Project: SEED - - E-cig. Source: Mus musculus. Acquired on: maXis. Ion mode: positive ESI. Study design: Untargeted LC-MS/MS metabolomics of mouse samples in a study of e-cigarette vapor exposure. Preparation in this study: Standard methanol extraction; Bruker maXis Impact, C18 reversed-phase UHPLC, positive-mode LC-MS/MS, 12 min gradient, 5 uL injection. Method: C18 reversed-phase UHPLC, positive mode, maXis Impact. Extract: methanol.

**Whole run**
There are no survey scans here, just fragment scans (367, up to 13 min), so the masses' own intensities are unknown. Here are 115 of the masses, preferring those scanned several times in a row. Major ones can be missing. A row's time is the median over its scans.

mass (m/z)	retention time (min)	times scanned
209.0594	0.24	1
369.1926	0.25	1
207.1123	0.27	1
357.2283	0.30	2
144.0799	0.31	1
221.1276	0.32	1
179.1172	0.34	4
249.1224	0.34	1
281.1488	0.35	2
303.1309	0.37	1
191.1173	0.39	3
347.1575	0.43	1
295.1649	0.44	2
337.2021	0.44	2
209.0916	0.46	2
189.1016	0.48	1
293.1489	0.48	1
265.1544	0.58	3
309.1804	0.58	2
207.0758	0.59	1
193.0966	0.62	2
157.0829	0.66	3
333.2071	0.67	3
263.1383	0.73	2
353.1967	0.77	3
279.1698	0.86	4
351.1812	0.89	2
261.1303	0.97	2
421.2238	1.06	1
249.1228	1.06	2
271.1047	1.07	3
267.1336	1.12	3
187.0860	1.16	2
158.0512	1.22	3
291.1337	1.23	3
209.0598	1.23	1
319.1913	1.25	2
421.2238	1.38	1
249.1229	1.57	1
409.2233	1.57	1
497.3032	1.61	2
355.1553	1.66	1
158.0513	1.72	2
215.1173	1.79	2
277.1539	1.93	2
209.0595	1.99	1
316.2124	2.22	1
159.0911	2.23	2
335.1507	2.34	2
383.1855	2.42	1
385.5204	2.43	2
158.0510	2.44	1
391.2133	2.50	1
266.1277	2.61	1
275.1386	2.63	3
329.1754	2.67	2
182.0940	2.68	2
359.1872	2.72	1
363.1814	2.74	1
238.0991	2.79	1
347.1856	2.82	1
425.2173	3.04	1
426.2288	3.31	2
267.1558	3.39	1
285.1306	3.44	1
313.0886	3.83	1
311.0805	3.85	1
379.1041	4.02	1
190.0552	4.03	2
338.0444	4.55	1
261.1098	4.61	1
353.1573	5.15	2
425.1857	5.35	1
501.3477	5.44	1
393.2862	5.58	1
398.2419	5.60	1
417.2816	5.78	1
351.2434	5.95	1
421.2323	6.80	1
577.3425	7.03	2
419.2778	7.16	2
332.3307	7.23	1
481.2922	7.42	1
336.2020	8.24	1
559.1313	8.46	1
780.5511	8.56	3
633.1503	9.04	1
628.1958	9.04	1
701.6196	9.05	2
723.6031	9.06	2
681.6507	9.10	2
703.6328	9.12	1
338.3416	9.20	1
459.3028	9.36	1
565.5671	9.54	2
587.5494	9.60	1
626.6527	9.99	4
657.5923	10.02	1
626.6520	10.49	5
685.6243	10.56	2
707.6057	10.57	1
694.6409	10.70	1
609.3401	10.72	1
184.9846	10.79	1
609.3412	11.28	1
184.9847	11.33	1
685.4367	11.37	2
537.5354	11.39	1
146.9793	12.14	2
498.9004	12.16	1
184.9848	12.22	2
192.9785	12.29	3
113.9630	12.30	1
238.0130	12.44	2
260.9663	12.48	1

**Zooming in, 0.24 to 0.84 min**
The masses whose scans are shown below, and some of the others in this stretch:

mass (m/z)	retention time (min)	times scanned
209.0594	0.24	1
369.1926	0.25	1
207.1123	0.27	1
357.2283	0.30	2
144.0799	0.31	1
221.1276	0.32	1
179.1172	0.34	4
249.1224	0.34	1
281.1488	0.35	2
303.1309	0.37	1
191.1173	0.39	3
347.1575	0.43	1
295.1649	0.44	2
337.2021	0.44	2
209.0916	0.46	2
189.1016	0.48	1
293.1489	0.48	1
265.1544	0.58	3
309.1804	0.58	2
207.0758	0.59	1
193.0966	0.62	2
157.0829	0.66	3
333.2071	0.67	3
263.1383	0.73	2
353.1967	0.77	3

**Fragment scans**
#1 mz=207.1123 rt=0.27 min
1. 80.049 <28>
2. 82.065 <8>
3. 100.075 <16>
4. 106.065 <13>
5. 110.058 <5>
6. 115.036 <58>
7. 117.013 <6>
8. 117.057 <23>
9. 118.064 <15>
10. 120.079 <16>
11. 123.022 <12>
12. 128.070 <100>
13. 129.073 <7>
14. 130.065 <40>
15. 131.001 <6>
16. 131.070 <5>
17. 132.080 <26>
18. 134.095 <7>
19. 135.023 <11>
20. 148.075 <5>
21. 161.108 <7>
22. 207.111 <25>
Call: Ion C11H15N2O2+, likely [M+H]+ of C11H14N2O2; structure open. (p = 0.94).
Peak assignments: 80.049 C5H6N+; 82.065 C5H8N+; 100.075 C5H10NO+; 106.065 C7H8N+; 110.058 C6H8NO+ (loss of C5H7NO); 118.064 C8H8N+ (loss of C3H7NO2); 120.079 C8H10N+ (loss of C3H5NO2); 128.070 C6H10NO2+ (loss of C5H5N); 130.065 C9H8N+ (loss of C2H7NO2); 132.080 C9H10N+ (loss of C2H5NO2); 134.095 C9H12N+ (loss of C2H3NO2); 148.075 C9H10NO+ (loss of C2H5NO); 161.108 C10H13N2+ (loss of CH2O2); 207.111 C11H15N2O2+ (precursor)
Structure candidates for C11H14N2O2 [M+H]+, most likely first: 2-[(2S)-2-pyridin-3-ylpyrrolidin-1-yl]acetic acid, O=C(O)CN1CCCC1c1cccnc1 11%; 1-methyl-5-pyridin-3-ylpyrrolidine-2-carboxylic acid, CN1C(C(=O)O)CCC1c1cccnc1 4%; something else 85%

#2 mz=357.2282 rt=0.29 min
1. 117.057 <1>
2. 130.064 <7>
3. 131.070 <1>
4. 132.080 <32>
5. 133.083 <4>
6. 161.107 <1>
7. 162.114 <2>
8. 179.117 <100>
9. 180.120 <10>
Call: Likely Nicotine-N-oxide, C[N+]1([O-])CCCC1c1cccnc1 (C10H14N2O, [2M+H]+). (p = 0.71). Class: Pyridines and derivatives. This ion alone may not settle the call.
Peak assignments: 130.064 C9H8N+; 132.080 C9H10N+; 179.117 C10H15N2O+

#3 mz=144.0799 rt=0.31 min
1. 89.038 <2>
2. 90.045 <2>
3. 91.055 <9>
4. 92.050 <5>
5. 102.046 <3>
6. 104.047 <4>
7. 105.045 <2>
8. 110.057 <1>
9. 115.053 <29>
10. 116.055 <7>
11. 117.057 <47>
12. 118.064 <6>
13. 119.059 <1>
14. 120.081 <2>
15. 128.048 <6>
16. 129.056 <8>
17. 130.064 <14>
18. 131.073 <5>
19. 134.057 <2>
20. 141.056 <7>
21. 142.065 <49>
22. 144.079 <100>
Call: The ion is C10H10N+. (p = 0.90).
Peak assignments: 89.038 C7H5+ (loss of C3H5N); 91.055 C7H7+ (loss of C3H3N); 92.050 C6H6N+ (loss of C4H4); 115.053 C9H7+ (loss of CH3N); 118.064 C8H8N+ (loss of C2H2); 128.048 C9H6N+ (loss of CH4); 130.064 C9H8N+ (loss of CH2); 144.079 C10H10N+ (precursor)

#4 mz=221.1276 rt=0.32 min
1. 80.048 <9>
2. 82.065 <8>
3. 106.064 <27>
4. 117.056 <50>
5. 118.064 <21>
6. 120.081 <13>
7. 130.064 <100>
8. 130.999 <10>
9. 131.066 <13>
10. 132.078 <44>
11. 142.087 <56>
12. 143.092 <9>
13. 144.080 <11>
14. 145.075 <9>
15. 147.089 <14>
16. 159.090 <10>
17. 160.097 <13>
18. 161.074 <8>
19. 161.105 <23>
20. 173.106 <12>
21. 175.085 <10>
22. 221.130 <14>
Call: Likely 2-methoxy-1-(2-pyridin-3-ylpyrrolidin-1-yl)ethanone, COCC(=O)N1CCCC1c1cccnc1 (C12H16N2O2, [M+H]+). (p = 0.72).
Peak assignments: 80.048 C5H6N+; 82.065 C5H8N+; 106.064 C7H8N+; 118.064 C8H8N+; 120.081 C8H10N+; 130.064 C9H8N+ (loss of C3H9NO2); 142.087 C7H12NO2+ (loss of C5H5N); 144.080 C10H10N+ (loss of C2H7NO2); 145.075 C9H9N2+ (loss of C3H8O2); 159.090 C10H11N2+ (loss of C2H6O2); 161.105 C10H13N2+ (loss of C2H4O2); 173.106 C11H13N2+ (loss of CH4O2); 175.085 C10H11N2O+ (loss of C2H6O); 221.130 C12H17N2O2+ (precursor)
Structure candidates for C12H16N2O2 [M+H]+, most likely first: 2-methoxy-1-(2-pyridin-3-ylpyrrolidin-1-yl)ethanone, COCC(=O)N1CCCC1c1cccnc1 72%; something else 28%

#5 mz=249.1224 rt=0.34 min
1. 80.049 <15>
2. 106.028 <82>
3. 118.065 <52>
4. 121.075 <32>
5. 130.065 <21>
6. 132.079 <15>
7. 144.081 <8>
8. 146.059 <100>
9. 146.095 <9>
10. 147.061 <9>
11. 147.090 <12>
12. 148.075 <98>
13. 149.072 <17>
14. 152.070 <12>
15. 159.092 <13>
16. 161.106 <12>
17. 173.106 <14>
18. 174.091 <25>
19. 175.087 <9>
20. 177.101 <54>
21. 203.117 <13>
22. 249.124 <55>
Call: Ion C13H17N2O3+, likely [M+H]+ of C13H16N2O3; structure open. (p = 0.77).
Peak assignments: 80.049 C5H6N+; 106.028 C6H4NO+; 118.065 C8H8N+; 121.075 C7H9N2+; 130.065 C9H8N+; 132.079 C9H10N+; 144.081 C10H10N+; 146.059 C9H8NO+; 146.095 C10H12N+; 147.090 C9H11N2+; 148.075 C9H10NO+; 152.070 C8H10NO2+ (loss of C5H7NO); 159.092 C10H11N2+ (loss of C3H6O3); 161.106 C10H13N2+ (loss of C3H4O3); 173.106 C11H13N2+ (loss of C2H4O3); 174.091 C11H12NO+ (loss of C2H5NO2); 177.101 C10H13N2O+ (loss of C3H4O2); 203.117 C12H15N2O+ (loss of CH2O2); 249.124 C13H17N2O3+ (precursor)

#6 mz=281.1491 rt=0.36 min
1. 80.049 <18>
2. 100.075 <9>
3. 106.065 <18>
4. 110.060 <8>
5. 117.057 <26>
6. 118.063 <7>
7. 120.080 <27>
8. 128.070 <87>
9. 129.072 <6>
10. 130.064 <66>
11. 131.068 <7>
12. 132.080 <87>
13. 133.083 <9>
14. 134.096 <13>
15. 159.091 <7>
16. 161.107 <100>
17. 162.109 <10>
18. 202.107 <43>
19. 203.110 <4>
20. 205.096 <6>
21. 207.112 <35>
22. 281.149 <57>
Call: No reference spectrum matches. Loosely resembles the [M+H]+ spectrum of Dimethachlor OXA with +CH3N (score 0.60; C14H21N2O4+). Tentative formulas, best first: C14H21N2O4+ 0.87. The first would be C14H20N2O4 as [M+H]+. Assuming C14H21N2O4+: assigned product ions: 207.112 C11H15N2O2+, 205.096 C11H13N2O2+, 202.107 C9H16NO4+, 161.107 C10H13N2+, 159.091 C10H11N2+, 134.096 C9H12N+, 132.080 C9H10N+, 130.064 C9H8N+, 128.070 C6H10NO2+, 120.080 C8H10N+, 110.060 C6H8NO+, 106.065 C7H8N+, 100.075 C5H10NO+, 80.049 C5H6N+.

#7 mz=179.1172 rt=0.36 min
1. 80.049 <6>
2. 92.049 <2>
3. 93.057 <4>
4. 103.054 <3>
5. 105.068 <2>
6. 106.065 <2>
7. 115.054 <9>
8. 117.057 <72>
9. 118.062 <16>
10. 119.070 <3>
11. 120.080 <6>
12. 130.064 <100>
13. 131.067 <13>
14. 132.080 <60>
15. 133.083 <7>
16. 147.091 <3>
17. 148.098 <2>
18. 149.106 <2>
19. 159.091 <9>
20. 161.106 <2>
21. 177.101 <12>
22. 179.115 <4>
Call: Elutes with scan 2, and together they fit one molecule, C10H14N2O, as [2M+H]+ there and [M+H]+ here. The ion is then C10H15N2O+.
Peak assignments: 80.049 C5H6N+ (loss of C5H9NO); 115.054 C9H7+; 120.080 C8H10N+ (loss of C2H5NO); 130.064 C9H8N+; 132.080 C9H10N+ (loss of CH5NO); 179.115 C10H15N2O+ (precursor)

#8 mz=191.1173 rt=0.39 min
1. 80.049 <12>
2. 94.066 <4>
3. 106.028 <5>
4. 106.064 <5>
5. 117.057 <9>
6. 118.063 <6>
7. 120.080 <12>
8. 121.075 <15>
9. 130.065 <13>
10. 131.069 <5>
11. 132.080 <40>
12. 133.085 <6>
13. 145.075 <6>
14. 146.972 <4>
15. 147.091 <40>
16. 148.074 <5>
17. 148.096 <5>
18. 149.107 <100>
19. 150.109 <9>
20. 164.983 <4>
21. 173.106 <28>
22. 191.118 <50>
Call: [M+H]+ of C11H14N2O; best candidate, uncertain: N-Acetylnornicotine, CC(=O)N1CCCC1c1cccnc1. (p = 0.64).
Peak assignments: 80.049 C5H6N+; 94.066 C6H8N+ (loss of C5H7NO); 106.028 C6H4NO+ (loss of C5H11N); 106.064 C7H8N+ (loss of C4H7NO); 120.080 C8H10N+ (loss of C3H5NO); 121.075 C7H9N2+ (loss of C4H6O); 130.065 C9H8N+ (loss of C2H7NO); 132.080 C9H10N+ (loss of C2H5NO); 145.075 C9H9N2+ (loss of C2H6O); 147.091 C9H11N2+ (loss of C2H4O); 148.074 C9H10NO+ (loss of C2H5N); 149.107 C9H13N2+ (loss of C2H2O); 173.106 C11H13N2+ (loss of H2O); 191.118 C11H15N2O+ (precursor)
Structure candidates for C11H14N2O [M+H]+, most likely first: N-Acetylnornicotine, CC(=O)N1CCCC1c1cccnc1 64%; something else 36%

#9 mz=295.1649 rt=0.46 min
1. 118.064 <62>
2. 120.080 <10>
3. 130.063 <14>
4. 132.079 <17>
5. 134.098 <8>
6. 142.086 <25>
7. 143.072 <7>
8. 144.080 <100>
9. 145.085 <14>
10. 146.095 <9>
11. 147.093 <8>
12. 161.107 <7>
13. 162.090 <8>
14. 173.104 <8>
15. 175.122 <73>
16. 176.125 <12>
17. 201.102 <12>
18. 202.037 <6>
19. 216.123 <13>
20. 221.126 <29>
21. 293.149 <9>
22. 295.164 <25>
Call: Tentative composition C15H23N2O4+. The call may need more than this one scan. (p = 0.65).
Peak assignments: 118.064 C8H8N+; 120.080 C8H10N+; 130.063 C9H8N+; 132.079 C9H10N+; 142.086 C7H12NO2+; 144.080 C10H10N+; 146.095 C10H12N+; 161.107 C10H13N2+; 162.090 C10H12NO+; 175.122 C11H15N2+; 201.102 C12H13N2O+; 216.123 C10H18NO4+ (loss of C5H5N); 221.126 C12H17N2O2+ (loss of C3H6O2); 295.164 C15H23N2O4+ (precursor)

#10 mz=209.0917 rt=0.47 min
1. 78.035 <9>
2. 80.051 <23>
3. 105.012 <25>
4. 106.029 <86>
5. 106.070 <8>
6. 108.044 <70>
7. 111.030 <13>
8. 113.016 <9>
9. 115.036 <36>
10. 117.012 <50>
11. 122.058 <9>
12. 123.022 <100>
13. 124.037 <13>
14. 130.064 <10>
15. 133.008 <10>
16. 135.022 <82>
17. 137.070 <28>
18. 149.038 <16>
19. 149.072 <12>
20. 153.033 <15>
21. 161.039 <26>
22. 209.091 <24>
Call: Ion C10H13N2O3+, likely [M+H]+ of C10H12N2O3; structure open.

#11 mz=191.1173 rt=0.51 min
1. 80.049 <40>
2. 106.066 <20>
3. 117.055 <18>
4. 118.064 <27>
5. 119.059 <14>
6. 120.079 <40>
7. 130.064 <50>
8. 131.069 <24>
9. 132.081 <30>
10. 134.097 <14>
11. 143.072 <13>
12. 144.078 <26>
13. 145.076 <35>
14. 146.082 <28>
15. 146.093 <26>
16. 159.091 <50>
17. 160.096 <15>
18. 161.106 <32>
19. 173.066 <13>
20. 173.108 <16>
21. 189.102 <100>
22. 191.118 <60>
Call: Ion C11H15N2O+, likely [M+H]+ of C11H14N2O; structure open. (p = 0.86).
Peak assignments: 80.049 C5H6N+; 106.066 C7H8N+ (loss of C4H7NO); 118.064 C8H8N+ (loss of C3H7NO); 119.059 C7H7N2+ (loss of C4H8O); 120.079 C8H10N+ (loss of C3H5NO); 130.064 C9H8N+ (loss of C2H7NO); 132.081 C9H10N+ (loss of C2H5NO); 134.097 C9H12N+ (loss of C2H3NO); 145.076 C9H9N2+ (loss of C2H6O); 159.091 C10H11N2+ (loss of CH4O); 161.106 C10H13N2+ (loss of CH2O); 191.118 C11H15N2O+ (precursor)
Structure candidates for C11H14N2O [M+H]+, most likely first: 2-(Pyridin-3-yl)piperidine-1-carbaldehyde, O=CN1CCCCC1c1cccnc1 18%; Cytisine, O=c1cccc2n1CC1CNCC2C1 6%; something else 76%

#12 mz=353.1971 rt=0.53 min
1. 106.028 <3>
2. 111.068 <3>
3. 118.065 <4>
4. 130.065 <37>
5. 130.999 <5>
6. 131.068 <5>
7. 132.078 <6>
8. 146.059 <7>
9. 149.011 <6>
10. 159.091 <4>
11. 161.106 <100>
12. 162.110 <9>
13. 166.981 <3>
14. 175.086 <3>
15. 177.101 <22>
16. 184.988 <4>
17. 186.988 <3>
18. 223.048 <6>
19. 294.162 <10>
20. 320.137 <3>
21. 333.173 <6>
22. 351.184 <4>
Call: Tentative composition C20H25N4O2+. This ion alone may not settle the call. (p = 0.66).
Peak assignments: 130.065 C9H8N+; 146.059 C9H8NO+; 161.106 C10H13N2+; 177.101 C10H13N2O+; 223.048 C13H7N2O2+

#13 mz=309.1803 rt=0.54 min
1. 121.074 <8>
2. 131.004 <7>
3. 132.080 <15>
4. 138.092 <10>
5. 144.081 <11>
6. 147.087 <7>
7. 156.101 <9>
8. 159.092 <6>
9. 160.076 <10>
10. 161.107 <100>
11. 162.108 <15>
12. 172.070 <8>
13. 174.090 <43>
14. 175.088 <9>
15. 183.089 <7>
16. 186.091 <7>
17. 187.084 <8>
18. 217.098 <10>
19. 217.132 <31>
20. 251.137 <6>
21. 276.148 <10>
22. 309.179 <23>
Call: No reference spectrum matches. Tentative formulas, best first: C16H25N2O4+ 0.40. Small ions: 144.081 C10H10N+, 138.092 C8H12NO+.

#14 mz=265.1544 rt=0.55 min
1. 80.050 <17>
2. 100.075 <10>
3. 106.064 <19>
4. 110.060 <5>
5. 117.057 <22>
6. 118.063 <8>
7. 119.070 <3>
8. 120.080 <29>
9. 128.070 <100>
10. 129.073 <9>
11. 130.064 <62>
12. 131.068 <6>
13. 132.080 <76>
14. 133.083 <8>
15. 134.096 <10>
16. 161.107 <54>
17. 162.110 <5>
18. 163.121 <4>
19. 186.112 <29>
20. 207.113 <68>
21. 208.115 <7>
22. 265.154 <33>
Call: Formula C14H20N2O3 ([M+H]+), rings plus double bonds: 6. No structure assigned.
Peak assignments: 80.050 C5H6N+; 100.075 C5H10NO+; 106.064 C7H8N+; 110.060 C6H8NO+; 120.080 C8H10N+; 128.070 C6H10NO2+; 130.064 C9H8N+; 132.080 C9H10N+; 134.096 C9H12N+; 161.107 C10H13N2+; 186.112 C9H16NO3+ (loss of C5H5N); 207.113 C11H15N2O2+ (loss of C3H6O); 265.154 C14H21N2O3+ (precursor)

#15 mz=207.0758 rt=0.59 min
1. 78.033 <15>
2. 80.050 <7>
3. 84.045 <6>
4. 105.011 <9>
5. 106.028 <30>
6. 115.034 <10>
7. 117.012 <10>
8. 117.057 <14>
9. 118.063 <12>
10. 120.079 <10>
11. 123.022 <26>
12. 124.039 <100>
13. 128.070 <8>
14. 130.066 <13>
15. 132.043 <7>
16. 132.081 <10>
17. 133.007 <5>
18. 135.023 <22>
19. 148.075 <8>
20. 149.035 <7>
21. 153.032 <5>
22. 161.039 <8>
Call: Ion C10H11N2O3+, likely [M+H]+ of C10H10N2O3; structure open. (p = 0.80).
Peak assignments: 78.033 C5H4N+; 80.050 C5H6N+; 84.045 C4H6NO+; 106.028 C6H4NO+; 118.063 C8H8N+ (loss of C2H3NO3); 124.039 C6H6NO2+ (loss of C4H5NO); 130.066 C9H8N+ (loss of CH3NO3); 132.043 C8H6NO+ (loss of C2H5NO2); 132.081 C9H10N+ (loss of CHNO3); 148.075 C9H10NO+ (loss of CHNO2); 149.035 C7H5N2O2+ (loss of C3H6O)

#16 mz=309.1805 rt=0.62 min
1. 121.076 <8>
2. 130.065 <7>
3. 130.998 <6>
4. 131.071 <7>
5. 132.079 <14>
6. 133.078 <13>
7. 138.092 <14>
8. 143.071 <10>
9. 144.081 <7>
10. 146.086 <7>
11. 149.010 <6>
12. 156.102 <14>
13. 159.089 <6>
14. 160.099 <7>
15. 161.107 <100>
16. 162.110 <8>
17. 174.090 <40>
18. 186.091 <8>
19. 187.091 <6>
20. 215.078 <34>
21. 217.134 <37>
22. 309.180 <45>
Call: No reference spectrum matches. Tentative formulas, best first: C16H25N2O4+ 0.33. Small ions: 156.102 C8H14NO2+, 130.065 C9H8N+.

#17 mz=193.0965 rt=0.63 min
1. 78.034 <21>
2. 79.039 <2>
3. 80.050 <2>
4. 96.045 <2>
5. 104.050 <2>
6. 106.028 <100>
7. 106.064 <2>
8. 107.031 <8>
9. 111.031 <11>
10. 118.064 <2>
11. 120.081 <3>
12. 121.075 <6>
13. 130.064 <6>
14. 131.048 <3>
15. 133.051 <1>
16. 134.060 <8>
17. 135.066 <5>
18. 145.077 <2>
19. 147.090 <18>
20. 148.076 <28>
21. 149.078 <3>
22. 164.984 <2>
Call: Ion C10H13N2O2+, likely [M+H]+ of C10H12N2O2; structure open. (p = 0.99).
Peak assignments: 78.034 C5H4N+; 106.028 C6H4NO+ (loss of C4H9NO); 121.075 C7H9N2+ (loss of C3H4O2); 130.064 C9H8N+ (loss of CH5NO2); 134.060 C8H8NO+ (loss of C2H5NO); 147.090 C9H11N2+ (loss of CH2O2); 148.076 C9H10NO+ (loss of CH3NO)
Structure candidates for C10H12N2O2 [M+H]+, most likely first: 3-(4-Formylaminobutyryl)pyridine, O=CNCCCC(=O)c1cccnc1 48%; something else 52%

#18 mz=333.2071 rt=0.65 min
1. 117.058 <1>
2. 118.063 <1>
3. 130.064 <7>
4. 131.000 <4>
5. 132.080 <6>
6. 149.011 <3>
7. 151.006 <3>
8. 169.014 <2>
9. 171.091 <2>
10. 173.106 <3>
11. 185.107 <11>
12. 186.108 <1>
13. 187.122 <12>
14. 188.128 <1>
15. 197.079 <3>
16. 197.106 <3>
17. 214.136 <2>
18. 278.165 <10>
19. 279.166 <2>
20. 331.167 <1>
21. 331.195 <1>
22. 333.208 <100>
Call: Probably not a sample metabolite as such: calcium adduct ion, CaC17H31N3O+. (p = 0.55)

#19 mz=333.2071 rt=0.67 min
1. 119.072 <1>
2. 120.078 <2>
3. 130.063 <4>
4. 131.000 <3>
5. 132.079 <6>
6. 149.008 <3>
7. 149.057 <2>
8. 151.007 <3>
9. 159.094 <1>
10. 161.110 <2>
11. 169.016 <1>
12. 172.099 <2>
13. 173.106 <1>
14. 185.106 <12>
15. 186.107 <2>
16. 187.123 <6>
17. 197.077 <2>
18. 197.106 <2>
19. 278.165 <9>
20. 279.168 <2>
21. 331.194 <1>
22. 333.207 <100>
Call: Probably not a sample metabolite as such: calcium adduct ion, CaC17H31N3O+. (p = 0.55)

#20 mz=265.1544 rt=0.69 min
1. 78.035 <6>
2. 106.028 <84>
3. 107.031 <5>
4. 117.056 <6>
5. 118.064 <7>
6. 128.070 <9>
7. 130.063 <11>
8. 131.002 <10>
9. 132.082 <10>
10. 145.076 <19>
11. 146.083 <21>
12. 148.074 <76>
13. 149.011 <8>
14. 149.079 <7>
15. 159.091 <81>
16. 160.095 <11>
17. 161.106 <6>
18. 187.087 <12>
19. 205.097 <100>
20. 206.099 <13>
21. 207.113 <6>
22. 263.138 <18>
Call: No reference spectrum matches. Tentative formulas, best first: C14H21N2O3+ 0.53. The first would be C14H20N2O3 as [M+H]+. Assuming C14H21N2O3+: assigned ions: 207.113 C11H15N2O2+, 205.097 C11H13N2O2+, 161.106 C10H13N2+, 159.091 C10H11N2+, 148.074 C9H10NO+, 145.076 C9H9N2+, 130.063 C9H8N+, 128.070 C6H10NO2+, 118.064 C8H8N+, 106.028 C6H4NO+.

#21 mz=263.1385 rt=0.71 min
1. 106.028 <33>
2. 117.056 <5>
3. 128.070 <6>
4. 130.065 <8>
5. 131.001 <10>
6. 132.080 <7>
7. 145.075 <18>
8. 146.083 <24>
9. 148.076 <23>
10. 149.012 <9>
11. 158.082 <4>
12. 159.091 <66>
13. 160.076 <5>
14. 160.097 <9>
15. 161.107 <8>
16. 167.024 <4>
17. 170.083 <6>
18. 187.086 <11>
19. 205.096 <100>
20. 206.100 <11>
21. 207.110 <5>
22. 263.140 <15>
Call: Formula only (level 4): ion C14H19N2O3+; adduct uncertain.
Peak assignments: 106.028 C6H4NO+; 128.070 C6H10NO2+; 130.065 C9H8N+; 132.080 C9H10N+; 145.075 C9H9N2+; 148.076 C9H10NO+; 159.091 C10H11N2+; 160.076 C10H10NO+; 161.107 C10H13N2+; 187.086 C11H11N2O+ (loss of C3H8O2); 205.096 C11H13N2O2+ (loss of C3H6O); 207.110 C11H15N2O2+ (loss of C3H4O); 263.140 C14H19N2O3+ (precursor)

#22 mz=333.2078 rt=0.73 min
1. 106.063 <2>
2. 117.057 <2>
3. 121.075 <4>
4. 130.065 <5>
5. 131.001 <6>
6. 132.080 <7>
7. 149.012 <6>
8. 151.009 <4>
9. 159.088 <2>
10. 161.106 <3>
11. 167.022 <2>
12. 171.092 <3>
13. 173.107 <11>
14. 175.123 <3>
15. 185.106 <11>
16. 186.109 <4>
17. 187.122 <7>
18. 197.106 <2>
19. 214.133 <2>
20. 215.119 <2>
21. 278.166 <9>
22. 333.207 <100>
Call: Probably not a sample metabolite as such: calcium adduct ion, CaC17H31N3O+. (p = 0.55)

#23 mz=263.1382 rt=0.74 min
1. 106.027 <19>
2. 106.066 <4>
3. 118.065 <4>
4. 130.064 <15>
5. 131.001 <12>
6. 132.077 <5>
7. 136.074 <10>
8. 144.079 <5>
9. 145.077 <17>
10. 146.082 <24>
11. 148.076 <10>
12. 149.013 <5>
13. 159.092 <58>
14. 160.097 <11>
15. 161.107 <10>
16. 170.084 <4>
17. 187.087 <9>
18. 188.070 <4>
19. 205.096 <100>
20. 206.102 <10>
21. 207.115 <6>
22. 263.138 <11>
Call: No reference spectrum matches. Tentative formulas, best first: C14H19N2O3+ 0.55. Assuming C14H19N2O3+: assigned ions: 205.096 C11H13N2O2+, 188.070 C11H10NO2+, 187.087 C11H11N2O+, 161.107 C10H13N2+, 159.092 C10H11N2+, 148.076 C9H10NO+, 144.079 C10H10N+, 136.074 C8H10NO+, 130.064 C9H8N+, 118.065 C8H8N+, 106.027 C6H4NO+.

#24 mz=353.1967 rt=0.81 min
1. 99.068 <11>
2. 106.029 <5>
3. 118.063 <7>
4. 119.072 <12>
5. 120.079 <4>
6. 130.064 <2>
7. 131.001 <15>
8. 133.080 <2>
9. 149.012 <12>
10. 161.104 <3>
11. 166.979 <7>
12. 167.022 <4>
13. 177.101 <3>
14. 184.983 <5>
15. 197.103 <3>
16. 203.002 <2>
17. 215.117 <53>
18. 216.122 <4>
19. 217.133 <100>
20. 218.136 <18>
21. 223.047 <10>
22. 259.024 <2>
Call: Tentative composition C20H25N4O2+. This ion alone may not settle the call. (p = 0.51).
Peak assignments: 106.029 C6H4NO+; 215.117 C13H15N2O+; 217.133 C13H17N2O+

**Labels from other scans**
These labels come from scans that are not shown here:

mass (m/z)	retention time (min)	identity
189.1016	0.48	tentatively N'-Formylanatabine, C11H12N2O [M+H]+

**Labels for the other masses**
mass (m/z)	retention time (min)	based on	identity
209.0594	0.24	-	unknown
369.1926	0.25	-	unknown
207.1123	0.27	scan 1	probably C11H14N2O2 [M+H]+
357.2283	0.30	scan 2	likely Nicotine-N-oxide, C10H14N2O [2M+H]+
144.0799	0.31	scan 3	C10H10N+
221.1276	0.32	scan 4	likely 2-methoxy-1-(2-pyridin-3-ylpyrrolidin-1-yl)ethanone, C12H16N2O2 [M+H]+
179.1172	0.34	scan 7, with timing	probably [M+H]+ of the molecule that gives 357.2283 (likely Nicotine-N-oxide)
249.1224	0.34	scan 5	probably C13H16N2O3 [M+H]+
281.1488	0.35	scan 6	unknown
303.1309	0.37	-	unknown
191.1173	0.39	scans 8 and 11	tentatively N-Acetylnornicotine, C11H14N2O [M+H]+
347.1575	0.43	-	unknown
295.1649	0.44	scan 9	tentatively C15H23N2O4+
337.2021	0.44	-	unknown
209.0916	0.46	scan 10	probably C10H12N2O3 [M+H]+
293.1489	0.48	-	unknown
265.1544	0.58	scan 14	probably C14H20N2O3 [M+H]+
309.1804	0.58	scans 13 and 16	unknown
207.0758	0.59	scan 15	probably C10H10N2O3 [M+H]+
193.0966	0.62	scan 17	probably C10H12N2O2 [M+H]+
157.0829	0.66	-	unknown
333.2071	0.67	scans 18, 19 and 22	probably a calcium adduct ion
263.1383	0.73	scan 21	C14H19N2O3+
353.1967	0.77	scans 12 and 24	tentatively C20H25N4O2+

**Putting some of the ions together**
- At 0.30 min, 2 masses probably come from one molecule, likely Nicotine-N-oxide (C10H14N2O): 357.2283 [2M+H]+ and 179.1172 [M+H]+.